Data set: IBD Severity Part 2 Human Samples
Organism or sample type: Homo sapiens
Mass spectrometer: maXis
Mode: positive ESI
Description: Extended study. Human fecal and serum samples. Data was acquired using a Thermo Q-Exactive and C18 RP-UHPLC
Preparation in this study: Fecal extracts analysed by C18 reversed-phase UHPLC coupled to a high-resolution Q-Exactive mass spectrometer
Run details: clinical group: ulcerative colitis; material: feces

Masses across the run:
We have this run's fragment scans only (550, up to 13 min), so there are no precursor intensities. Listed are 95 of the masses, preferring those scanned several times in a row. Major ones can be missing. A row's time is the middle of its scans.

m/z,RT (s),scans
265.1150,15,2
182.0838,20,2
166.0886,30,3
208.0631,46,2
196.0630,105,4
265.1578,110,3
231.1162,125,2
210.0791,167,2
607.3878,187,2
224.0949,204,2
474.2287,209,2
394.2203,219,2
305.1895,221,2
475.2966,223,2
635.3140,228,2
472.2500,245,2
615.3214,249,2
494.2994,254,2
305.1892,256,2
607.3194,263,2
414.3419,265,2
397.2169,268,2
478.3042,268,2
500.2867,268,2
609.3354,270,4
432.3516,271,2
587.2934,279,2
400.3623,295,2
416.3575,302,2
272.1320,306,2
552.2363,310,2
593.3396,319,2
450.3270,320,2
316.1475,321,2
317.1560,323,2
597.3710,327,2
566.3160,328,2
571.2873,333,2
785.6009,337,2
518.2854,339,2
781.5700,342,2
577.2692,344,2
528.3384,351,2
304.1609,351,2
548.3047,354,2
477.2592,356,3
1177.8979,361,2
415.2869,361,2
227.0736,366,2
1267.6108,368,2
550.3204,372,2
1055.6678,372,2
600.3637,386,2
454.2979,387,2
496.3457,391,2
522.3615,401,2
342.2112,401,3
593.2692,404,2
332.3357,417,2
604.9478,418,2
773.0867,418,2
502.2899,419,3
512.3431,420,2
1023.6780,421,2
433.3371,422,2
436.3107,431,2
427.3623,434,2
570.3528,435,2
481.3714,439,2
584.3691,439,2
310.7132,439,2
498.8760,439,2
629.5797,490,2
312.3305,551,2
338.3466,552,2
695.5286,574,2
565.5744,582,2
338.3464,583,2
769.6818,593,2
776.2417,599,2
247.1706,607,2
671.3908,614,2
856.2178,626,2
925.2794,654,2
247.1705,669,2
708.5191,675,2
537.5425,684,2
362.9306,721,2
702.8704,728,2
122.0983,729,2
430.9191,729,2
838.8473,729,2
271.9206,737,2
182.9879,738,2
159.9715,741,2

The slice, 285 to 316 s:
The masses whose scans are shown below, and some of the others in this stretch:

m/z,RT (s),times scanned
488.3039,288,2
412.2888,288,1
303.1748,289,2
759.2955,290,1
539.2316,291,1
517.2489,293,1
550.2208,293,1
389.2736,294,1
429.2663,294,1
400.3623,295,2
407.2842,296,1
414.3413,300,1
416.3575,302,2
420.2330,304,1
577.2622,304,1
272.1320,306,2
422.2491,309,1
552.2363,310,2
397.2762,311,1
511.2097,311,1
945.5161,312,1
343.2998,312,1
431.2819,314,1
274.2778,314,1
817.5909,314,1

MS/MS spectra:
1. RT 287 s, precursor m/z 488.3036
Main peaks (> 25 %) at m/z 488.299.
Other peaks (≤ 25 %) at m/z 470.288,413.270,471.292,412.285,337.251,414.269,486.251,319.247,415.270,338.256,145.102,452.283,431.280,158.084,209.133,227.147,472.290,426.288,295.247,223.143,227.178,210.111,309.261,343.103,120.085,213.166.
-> [M+Na]+ of C26H43NO6; probably glycocholic acid, CC(CCC(=O)NCC(=O)O)C1CCC2C3C(O)CC4CC(O)CCC4(C)C3CC(O)C12C or a near isomer. Likely class: Steroids and steroid derivatives.
Annotated peaks: m/z 488.299 C26H43NNaO6+ (precursor); m/z 470.288 C26H41NNaO5+ (loss of H2O); m/z 431.280 C26H39O5+; m/z 426.288 C23H40NO6+ (loss of C3H3Na); m/z 413.270 C26H37O4+; m/z 412.285 C26H38NO3+; m/z 319.247 C17H35O5+; m/z 209.133 C16H17+; m/z 145.102 C11H13+

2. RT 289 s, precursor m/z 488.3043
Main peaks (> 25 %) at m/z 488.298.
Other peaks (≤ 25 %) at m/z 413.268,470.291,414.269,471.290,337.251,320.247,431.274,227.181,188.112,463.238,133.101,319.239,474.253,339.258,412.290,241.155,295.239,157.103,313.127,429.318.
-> Ion formula probably C26H43NNaO6+. A better scan would help confirm this.
Annotated peaks: m/z 488.298 C26H43NNaO6+ (precursor); m/z 227.181 C17H23+; m/z 133.101 C10H13+

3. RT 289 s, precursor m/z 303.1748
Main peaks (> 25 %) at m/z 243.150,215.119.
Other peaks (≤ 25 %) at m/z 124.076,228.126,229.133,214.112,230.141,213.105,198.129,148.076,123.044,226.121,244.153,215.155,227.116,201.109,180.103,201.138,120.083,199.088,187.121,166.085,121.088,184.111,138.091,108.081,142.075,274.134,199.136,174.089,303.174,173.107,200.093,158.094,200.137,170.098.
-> [M+H]+ of C17H22N2O3; a weak lead is CCC1=C(C)C(=O)NC1=Cc1[nH]c(C)c(CCC(=O)O)c1C or something close to it. Likely class: Tetrapyrroles and derivatives. A better scan would help confirm this.
Chance of each structure for C17H22N2O3 [M+H]+: 0.18 CCC1=C(C)C(=O)NC1=Cc1[nH]c(C)c(CCC(=O)O)c1C; 0.04 CCC1=C(CC)C(=Cc2[nH]cc(CCC(=O)O)c2C)NC1=O; 0.03 CCC1=C(C)C(=O)NC1=Cc1cc(C)c(CCCC(=O)O)[nH]1; 0.75 not listed
Annotated peaks: m/z 243.150 C15H19N2O+ (loss of C2H4O2); m/z 229.133 C14H17N2O+ (loss of C3H6O2); m/z 227.116 C14H15N2O+ (loss of C3H8O2); m/z 226.121 C15H16NO+ (loss of C2H7NO2); m/z 215.155 C14H19N2+ (loss of C3H4O3); m/z 215.119 C13H15N2O+ (loss of C4H8O2); m/z 201.138 C13H17N2+; m/z 198.129 C14H16N+; m/z 187.121 C12H15N2+; m/z 184.111 C13H14N+; m/z 180.103 C10H14NO2+; m/z 174.089 C11H12NO+; m/z 173.107 C11H13N2+; m/z 166.085 C9H12NO2+; m/z 148.076 C9H10NO+; m/z 138.091 C8H12NO+; m/z 124.076 C7H10NO+; m/z 123.044 C7H7O2+; m/z 108.081 C7H10N+

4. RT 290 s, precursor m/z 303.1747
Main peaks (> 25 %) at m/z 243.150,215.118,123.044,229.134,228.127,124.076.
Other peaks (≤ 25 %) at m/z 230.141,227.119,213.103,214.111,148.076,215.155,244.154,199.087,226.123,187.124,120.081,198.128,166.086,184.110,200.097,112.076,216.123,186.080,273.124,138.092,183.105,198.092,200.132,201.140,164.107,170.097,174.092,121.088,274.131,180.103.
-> [M+H]+ of C17H22N2O3; a weak lead is CCC1=C(C)C(=O)NC1=Cc1[nH]c(C)c(CCC(=O)O)c1C or something close to it. Likely class: Tetrapyrroles and derivatives.
Chance of each structure for C17H22N2O3 [M+H]+: 0.20 CCC1=C(C)C(=O)NC1=Cc1[nH]c(C)c(CCC(=O)O)c1C; 0.04 CCC1=C(CC)C(=Cc2[nH]cc(CCC(=O)O)c2C)NC1=O; 0.03 CCC1=C(C)C(=O)NC1=Cc1cc(C)c(CCCC(=O)O)[nH]1; 0.73 not listed
Annotated peaks: m/z 273.124 C15H17N2O3+ (loss of C2H6); m/z 243.150 C15H19N2O+ (loss of C2H4O2); m/z 229.134 C14H17N2O+ (loss of C3H6O2); m/z 226.123 C15H16NO+ (loss of C2H7NO2); m/z 215.155 C14H19N2+ (loss of C3H4O3); m/z 215.118 C13H15N2O+ (loss of C4H8O2); m/z 213.103 C13H13N2O+ (loss of C4H10O2); m/z 201.140 C13H17N2+; m/z 199.087 C12H11N2O+; m/z 198.128 C14H16N+; m/z 198.092 C13H12NO+; m/z 187.124 C12H15N2+; m/z 184.110 C13H14N+; m/z 180.103 C10H14NO2+; m/z 174.092 C11H12NO+; m/z 170.097 C12H12N+; m/z 166.086 C9H12NO2+; m/z 164.107 C10H14NO+; m/z 148.076 C9H10NO+; m/z 138.092 C8H12NO+; m/z 124.076 C7H10NO+; m/z 123.044 C7H7O2+; m/z 120.081 C8H10N+; m/z 112.076 C6H10NO+

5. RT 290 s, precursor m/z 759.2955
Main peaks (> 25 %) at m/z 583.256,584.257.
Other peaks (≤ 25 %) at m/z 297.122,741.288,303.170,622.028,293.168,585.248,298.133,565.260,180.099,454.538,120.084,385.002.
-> Ion C39H43N4O12+, likely [M+H]+ of C39H42N4O12; structure open. Likely class: Tetrapyrroles and derivatives. A better scan would help confirm this.
Annotated peaks: m/z 298.133 C20H16N3+; m/z 297.122 C17H17N2O3+; m/z 293.168 C12H25N2O6+

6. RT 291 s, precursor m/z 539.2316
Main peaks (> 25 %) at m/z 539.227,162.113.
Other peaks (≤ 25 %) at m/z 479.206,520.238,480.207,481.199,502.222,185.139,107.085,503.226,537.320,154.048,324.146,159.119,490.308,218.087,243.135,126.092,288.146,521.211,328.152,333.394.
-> Ion formula probably C28H36NaO9+. A better scan would help confirm this.

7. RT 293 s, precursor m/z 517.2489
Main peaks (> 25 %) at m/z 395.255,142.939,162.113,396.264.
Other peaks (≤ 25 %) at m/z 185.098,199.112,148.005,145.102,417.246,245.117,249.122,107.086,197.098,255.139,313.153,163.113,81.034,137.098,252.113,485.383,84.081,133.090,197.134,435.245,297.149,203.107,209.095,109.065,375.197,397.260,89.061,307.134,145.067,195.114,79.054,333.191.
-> Ion formula probably C28H37O9+. A better scan would help confirm this.

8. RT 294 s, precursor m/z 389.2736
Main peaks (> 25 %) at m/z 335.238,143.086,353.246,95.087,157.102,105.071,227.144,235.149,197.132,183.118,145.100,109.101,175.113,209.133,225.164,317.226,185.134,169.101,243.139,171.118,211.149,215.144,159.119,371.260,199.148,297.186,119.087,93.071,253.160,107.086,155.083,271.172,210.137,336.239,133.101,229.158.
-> [M+H-H2O]+ of C24H38O5, probably 7-Ketodeoxycholic acid, CC(CCC(=O)O)C1CCC2C3C(=O)CC4CC(O)CCC4(C)C3CC(O)C12C. Likely class: Steroids and steroid derivatives.
Chance of each structure: 0.72 7-Ketodeoxycholic acid, CC(CCC(=O)O)C1CCC2C3C(=O)CC4CC(O)CCC4(C)C3CC(O)C12C as [M+H-H2O]+; 0.04 9(11),(5beta)-Cholenic acid-3alpha-ol-12-one, CC(CCC(=O)O)C1CCC2C3CCC4CC(O)CCC4(C)C3=CC(=O)C12C as [M+H]+; 0.24 not listed
Annotated peaks: m/z 371.260 C24H35O3+ (loss of H2O); m/z 353.246 C24H33O2+ (loss of 2 H2O); m/z 335.238 C24H31O+ (loss of 3 H2O); m/z 317.226 C24H29+; m/z 243.139 C16H19O2+; m/z 229.158 C16H21O+; m/z 227.144 C16H19O+; m/z 225.164 C17H21+; m/z 215.144 C15H19O+; m/z 211.149 C16H19+; m/z 209.133 C16H17+; m/z 199.148 C15H19+; m/z 197.132 C15H17+; m/z 183.118 C14H15+; m/z 175.113 C12H15O+; m/z 169.101 C13H13+; m/z 157.102 C12H13+; m/z 155.083 C12H11+; m/z 145.100 C11H13+; m/z 143.086 C11H11+; m/z 133.101 C10H13+; m/z 119.087 C9H11+; m/z 109.101 C8H13+; m/z 107.086 C8H11+; m/z 105.071 C8H9+; m/z 95.087 C7H11+; m/z 93.071 C7H9+

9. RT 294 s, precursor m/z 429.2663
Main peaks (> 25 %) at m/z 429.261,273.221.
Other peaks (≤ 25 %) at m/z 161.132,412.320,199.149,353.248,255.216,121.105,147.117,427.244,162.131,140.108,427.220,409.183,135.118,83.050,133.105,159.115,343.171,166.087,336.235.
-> Ion formula probably C24H38NaO5+. A better scan would help confirm this.
Annotated peaks: m/z 429.261 C24H38NaO5+ (precursor); m/z 353.248 C24H33O2+; m/z 199.149 C15H19+; m/z 161.132 C12H17+; m/z 147.117 C11H15+; m/z 135.118 C10H15+; m/z 83.050 C5H7O+

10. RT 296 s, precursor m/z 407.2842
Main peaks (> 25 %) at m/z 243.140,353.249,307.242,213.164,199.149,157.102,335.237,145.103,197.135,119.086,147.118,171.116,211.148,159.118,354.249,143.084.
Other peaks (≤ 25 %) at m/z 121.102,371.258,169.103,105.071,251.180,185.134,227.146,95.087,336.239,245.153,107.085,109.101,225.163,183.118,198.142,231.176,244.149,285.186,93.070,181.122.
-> Ion formula probably C24H39O5+. Another ion of the same compound would help confirm this.
Annotated peaks: m/z 371.258 C24H35O3+ (loss of 2 H2O); m/z 353.249 C24H33O2+ (loss of 3 H2O); m/z 335.237 C24H31O+; m/z 307.242 C23H31+; m/z 245.153 C16H21O2+; m/z 231.176 C16H23O+; m/z 213.164 C16H21+; m/z 211.148 C16H19+; m/z 199.149 C15H19+; m/z 183.118 C14H15+; m/z 181.122 C11H17O2+; m/z 171.116 C13H15+; m/z 143.084 C11H11+; m/z 121.102 C9H13+; m/z 119.086 C9H11+; m/z 109.101 C8H13+; m/z 107.085 C8H11+; m/z 105.071 C8H9+; m/z 93.070 C7H9+

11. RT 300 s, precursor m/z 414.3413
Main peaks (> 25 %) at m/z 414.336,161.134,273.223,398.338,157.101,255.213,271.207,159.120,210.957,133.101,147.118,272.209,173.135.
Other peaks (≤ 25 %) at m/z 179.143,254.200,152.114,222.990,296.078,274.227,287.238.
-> Composition C27H44NO2+; not identified further. A better scan would help confirm this.

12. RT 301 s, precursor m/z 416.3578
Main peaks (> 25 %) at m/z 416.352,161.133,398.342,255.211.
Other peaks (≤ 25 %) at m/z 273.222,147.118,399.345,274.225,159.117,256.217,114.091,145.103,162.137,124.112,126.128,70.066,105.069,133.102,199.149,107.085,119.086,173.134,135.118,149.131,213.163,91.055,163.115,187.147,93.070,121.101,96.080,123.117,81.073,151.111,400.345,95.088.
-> [M+H]+ of C27H45NO2, probably Tomatidine, CC1CCC2(NC1)OC1CC3C4CCC5CC(O)CCC5(C)C4CCC3(C)C1C2C. Likely class: Steroids and steroid derivatives.
Chance of each structure for C27H45NO2 [M+H]+: 0.88 Tomatidine, CC1CCC2(NC1)OC1CC3C4CCC5CC(O)CCC5(C)C4CCC3(C)C1C2C; 0.12 not listed
Annotated peaks: m/z 416.352 C27H46NO2+ (precursor); m/z 398.342 C27H44NO+ (loss of H2O); m/z 273.222 C19H29O+; m/z 255.211 C19H27+; m/z 199.149 C15H19+; m/z 161.133 C12H17+; m/z 159.117 C12H15+; m/z 147.118 C11H15+; m/z 133.102 C10H13+; m/z 126.128 C8H16N+; m/z 124.112 C8H14N+; m/z 119.086 C9H11+; m/z 114.091 C6H12NO+; m/z 107.085 C8H11+; m/z 105.069 C8H9+; m/z 70.066 C4H8N+

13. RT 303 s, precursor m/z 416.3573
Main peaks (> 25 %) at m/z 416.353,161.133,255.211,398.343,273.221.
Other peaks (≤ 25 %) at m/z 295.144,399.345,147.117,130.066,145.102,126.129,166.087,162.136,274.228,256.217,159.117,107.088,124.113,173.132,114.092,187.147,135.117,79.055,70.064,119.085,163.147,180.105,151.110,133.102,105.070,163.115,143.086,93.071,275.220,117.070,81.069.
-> [M+H]+ of C27H45NO2, probably Tomatidine, CC1CCC2(NC1)OC1CC3C4CCC5CC(O)CCC5(C)C4CCC3(C)C1C2C. Likely class: Steroids and steroid derivatives.
Chance of each structure for C27H45NO2 [M+H]+: 0.86 Tomatidine, CC1CCC2(NC1)OC1CC3C4CCC5CC(O)CCC5(C)C4CCC3(C)C1C2C; 0.14 not listed
Annotated peaks: m/z 416.353 C27H46NO2+ (precursor); m/z 398.343 C27H44NO+ (loss of H2O); m/z 273.221 C19H29O+; m/z 255.211 C19H27+; m/z 187.147 C14H19+; m/z 173.132 C13H17+; m/z 166.087 C9H12NO2+; m/z 163.147 C12H19+; m/z 161.133 C12H17+; m/z 159.117 C12H15+; m/z 151.110 C10H15O+; m/z 147.117 C11H15+; m/z 145.102 C11H13+; m/z 143.086 C11H11+; m/z 135.117 C10H15+; m/z 133.102 C10H13+; m/z 130.066 C9H8N+; m/z 124.113 C8H14N+; m/z 119.085 C9H11+; m/z 117.070 C9H9+; m/z 114.092 C6H12NO+; m/z 105.070 C8H9+; m/z 93.071 C7H9+; m/z 81.069 C6H9+; m/z 79.055 C6H7+; m/z 70.064 C4H8N+

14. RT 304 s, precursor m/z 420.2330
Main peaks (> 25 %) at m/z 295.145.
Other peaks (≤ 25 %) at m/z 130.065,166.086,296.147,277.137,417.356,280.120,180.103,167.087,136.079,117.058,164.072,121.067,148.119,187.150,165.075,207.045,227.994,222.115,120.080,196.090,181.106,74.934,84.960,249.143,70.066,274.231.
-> Ion formula probably C25H30N3O3+.
Annotated peaks: m/z 180.103 C10H14NO2+; m/z 166.086 C9H12NO2+; m/z 130.065 C9H8N+

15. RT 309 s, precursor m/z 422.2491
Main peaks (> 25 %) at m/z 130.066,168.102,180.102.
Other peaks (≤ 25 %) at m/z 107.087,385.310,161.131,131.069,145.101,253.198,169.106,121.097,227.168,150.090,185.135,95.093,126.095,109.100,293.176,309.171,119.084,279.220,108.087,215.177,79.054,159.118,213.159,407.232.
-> Ion C25H32N3O3+, likely [M+H]+ of C25H31N3O3; structure open. A better scan would help confirm this.
Annotated peaks: m/z 215.177 C16H23+; m/z 213.159 C11H21N2O2+; m/z 180.102 C10H14NO2+; m/z 168.102 C9H14NO2+; m/z 161.131 C12H17+; m/z 150.090 C9H12NO+; m/z 145.101 C11H13+; m/z 130.066 C9H8N+; m/z 121.097 C4H13N2O2+; m/z 119.084 C9H11+; m/z 109.100 C8H13+; m/z 107.087 C8H11+; m/z 79.054 C6H7+

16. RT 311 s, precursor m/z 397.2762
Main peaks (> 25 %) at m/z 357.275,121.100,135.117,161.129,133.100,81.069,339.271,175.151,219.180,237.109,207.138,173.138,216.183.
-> Ion formula probably C24H38NaO3+. A better scan would help confirm this.
Annotated peaks: m/z 207.138 C13H19O2+; m/z 135.117 C10H15+; m/z 81.069 C6H9+

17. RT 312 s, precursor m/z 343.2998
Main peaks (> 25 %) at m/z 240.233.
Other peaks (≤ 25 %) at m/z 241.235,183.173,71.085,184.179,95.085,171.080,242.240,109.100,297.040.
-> Ion formula probably C19H39N2O3+. A better scan would help confirm this.
Annotated peaks: m/z 240.233 C15H30NO+; m/z 183.173 C12H23O+; m/z 95.085 C7H11+; m/z 71.085 C5H11+

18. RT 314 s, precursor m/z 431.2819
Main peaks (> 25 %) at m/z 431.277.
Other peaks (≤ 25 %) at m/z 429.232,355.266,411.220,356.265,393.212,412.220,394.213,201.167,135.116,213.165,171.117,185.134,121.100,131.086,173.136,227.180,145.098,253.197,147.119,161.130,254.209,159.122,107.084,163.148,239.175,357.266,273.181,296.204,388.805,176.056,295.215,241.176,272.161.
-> Ion formula probably C24H40NaO5+. A better scan would help confirm this.

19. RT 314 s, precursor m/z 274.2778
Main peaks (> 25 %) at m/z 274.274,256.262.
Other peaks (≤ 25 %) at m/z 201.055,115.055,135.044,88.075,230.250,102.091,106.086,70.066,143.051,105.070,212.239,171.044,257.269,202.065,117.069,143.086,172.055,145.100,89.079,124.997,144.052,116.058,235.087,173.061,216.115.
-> Composition C16H36NO2+; not identified further.

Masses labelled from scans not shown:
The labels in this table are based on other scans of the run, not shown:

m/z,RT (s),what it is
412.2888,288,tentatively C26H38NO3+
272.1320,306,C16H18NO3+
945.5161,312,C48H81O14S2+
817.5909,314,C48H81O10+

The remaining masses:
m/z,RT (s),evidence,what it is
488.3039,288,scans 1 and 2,"likely glycocholic acid or an isomer, C26H43NO6 [M+Na]+"
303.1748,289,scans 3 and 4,"tentatively CCC1=C(C)C(=O)NC1=Cc1[nH]c(C)c(CCC(=O)O)c1C or an isomer, C17H22N2O3 [M+H]+"
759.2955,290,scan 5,probably C39H42N4O12 [M+H]+
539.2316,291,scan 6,tentatively C28H36NaO9+
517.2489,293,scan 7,tentatively C28H37O9+
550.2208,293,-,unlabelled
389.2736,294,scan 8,"likely 7-Ketodeoxycholic acid, C24H38O5 [M+H-H2O]+"
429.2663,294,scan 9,tentatively C24H38NaO5+
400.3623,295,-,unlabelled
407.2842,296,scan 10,tentatively C24H39O5+
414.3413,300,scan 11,probably C27H44NO2+
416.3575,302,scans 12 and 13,"likely Tomatidine, C27H45NO2 [M+H]+"
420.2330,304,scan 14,tentatively C25H30N3O3+
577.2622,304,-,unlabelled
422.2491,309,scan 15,probably C25H31N3O3 [M+H]+
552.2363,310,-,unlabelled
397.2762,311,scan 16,tentatively C24H38NaO3+
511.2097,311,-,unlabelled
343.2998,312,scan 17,tentatively C19H39N2O3+
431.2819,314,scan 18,tentatively C24H40NaO5+
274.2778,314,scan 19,probably C16H36NO2+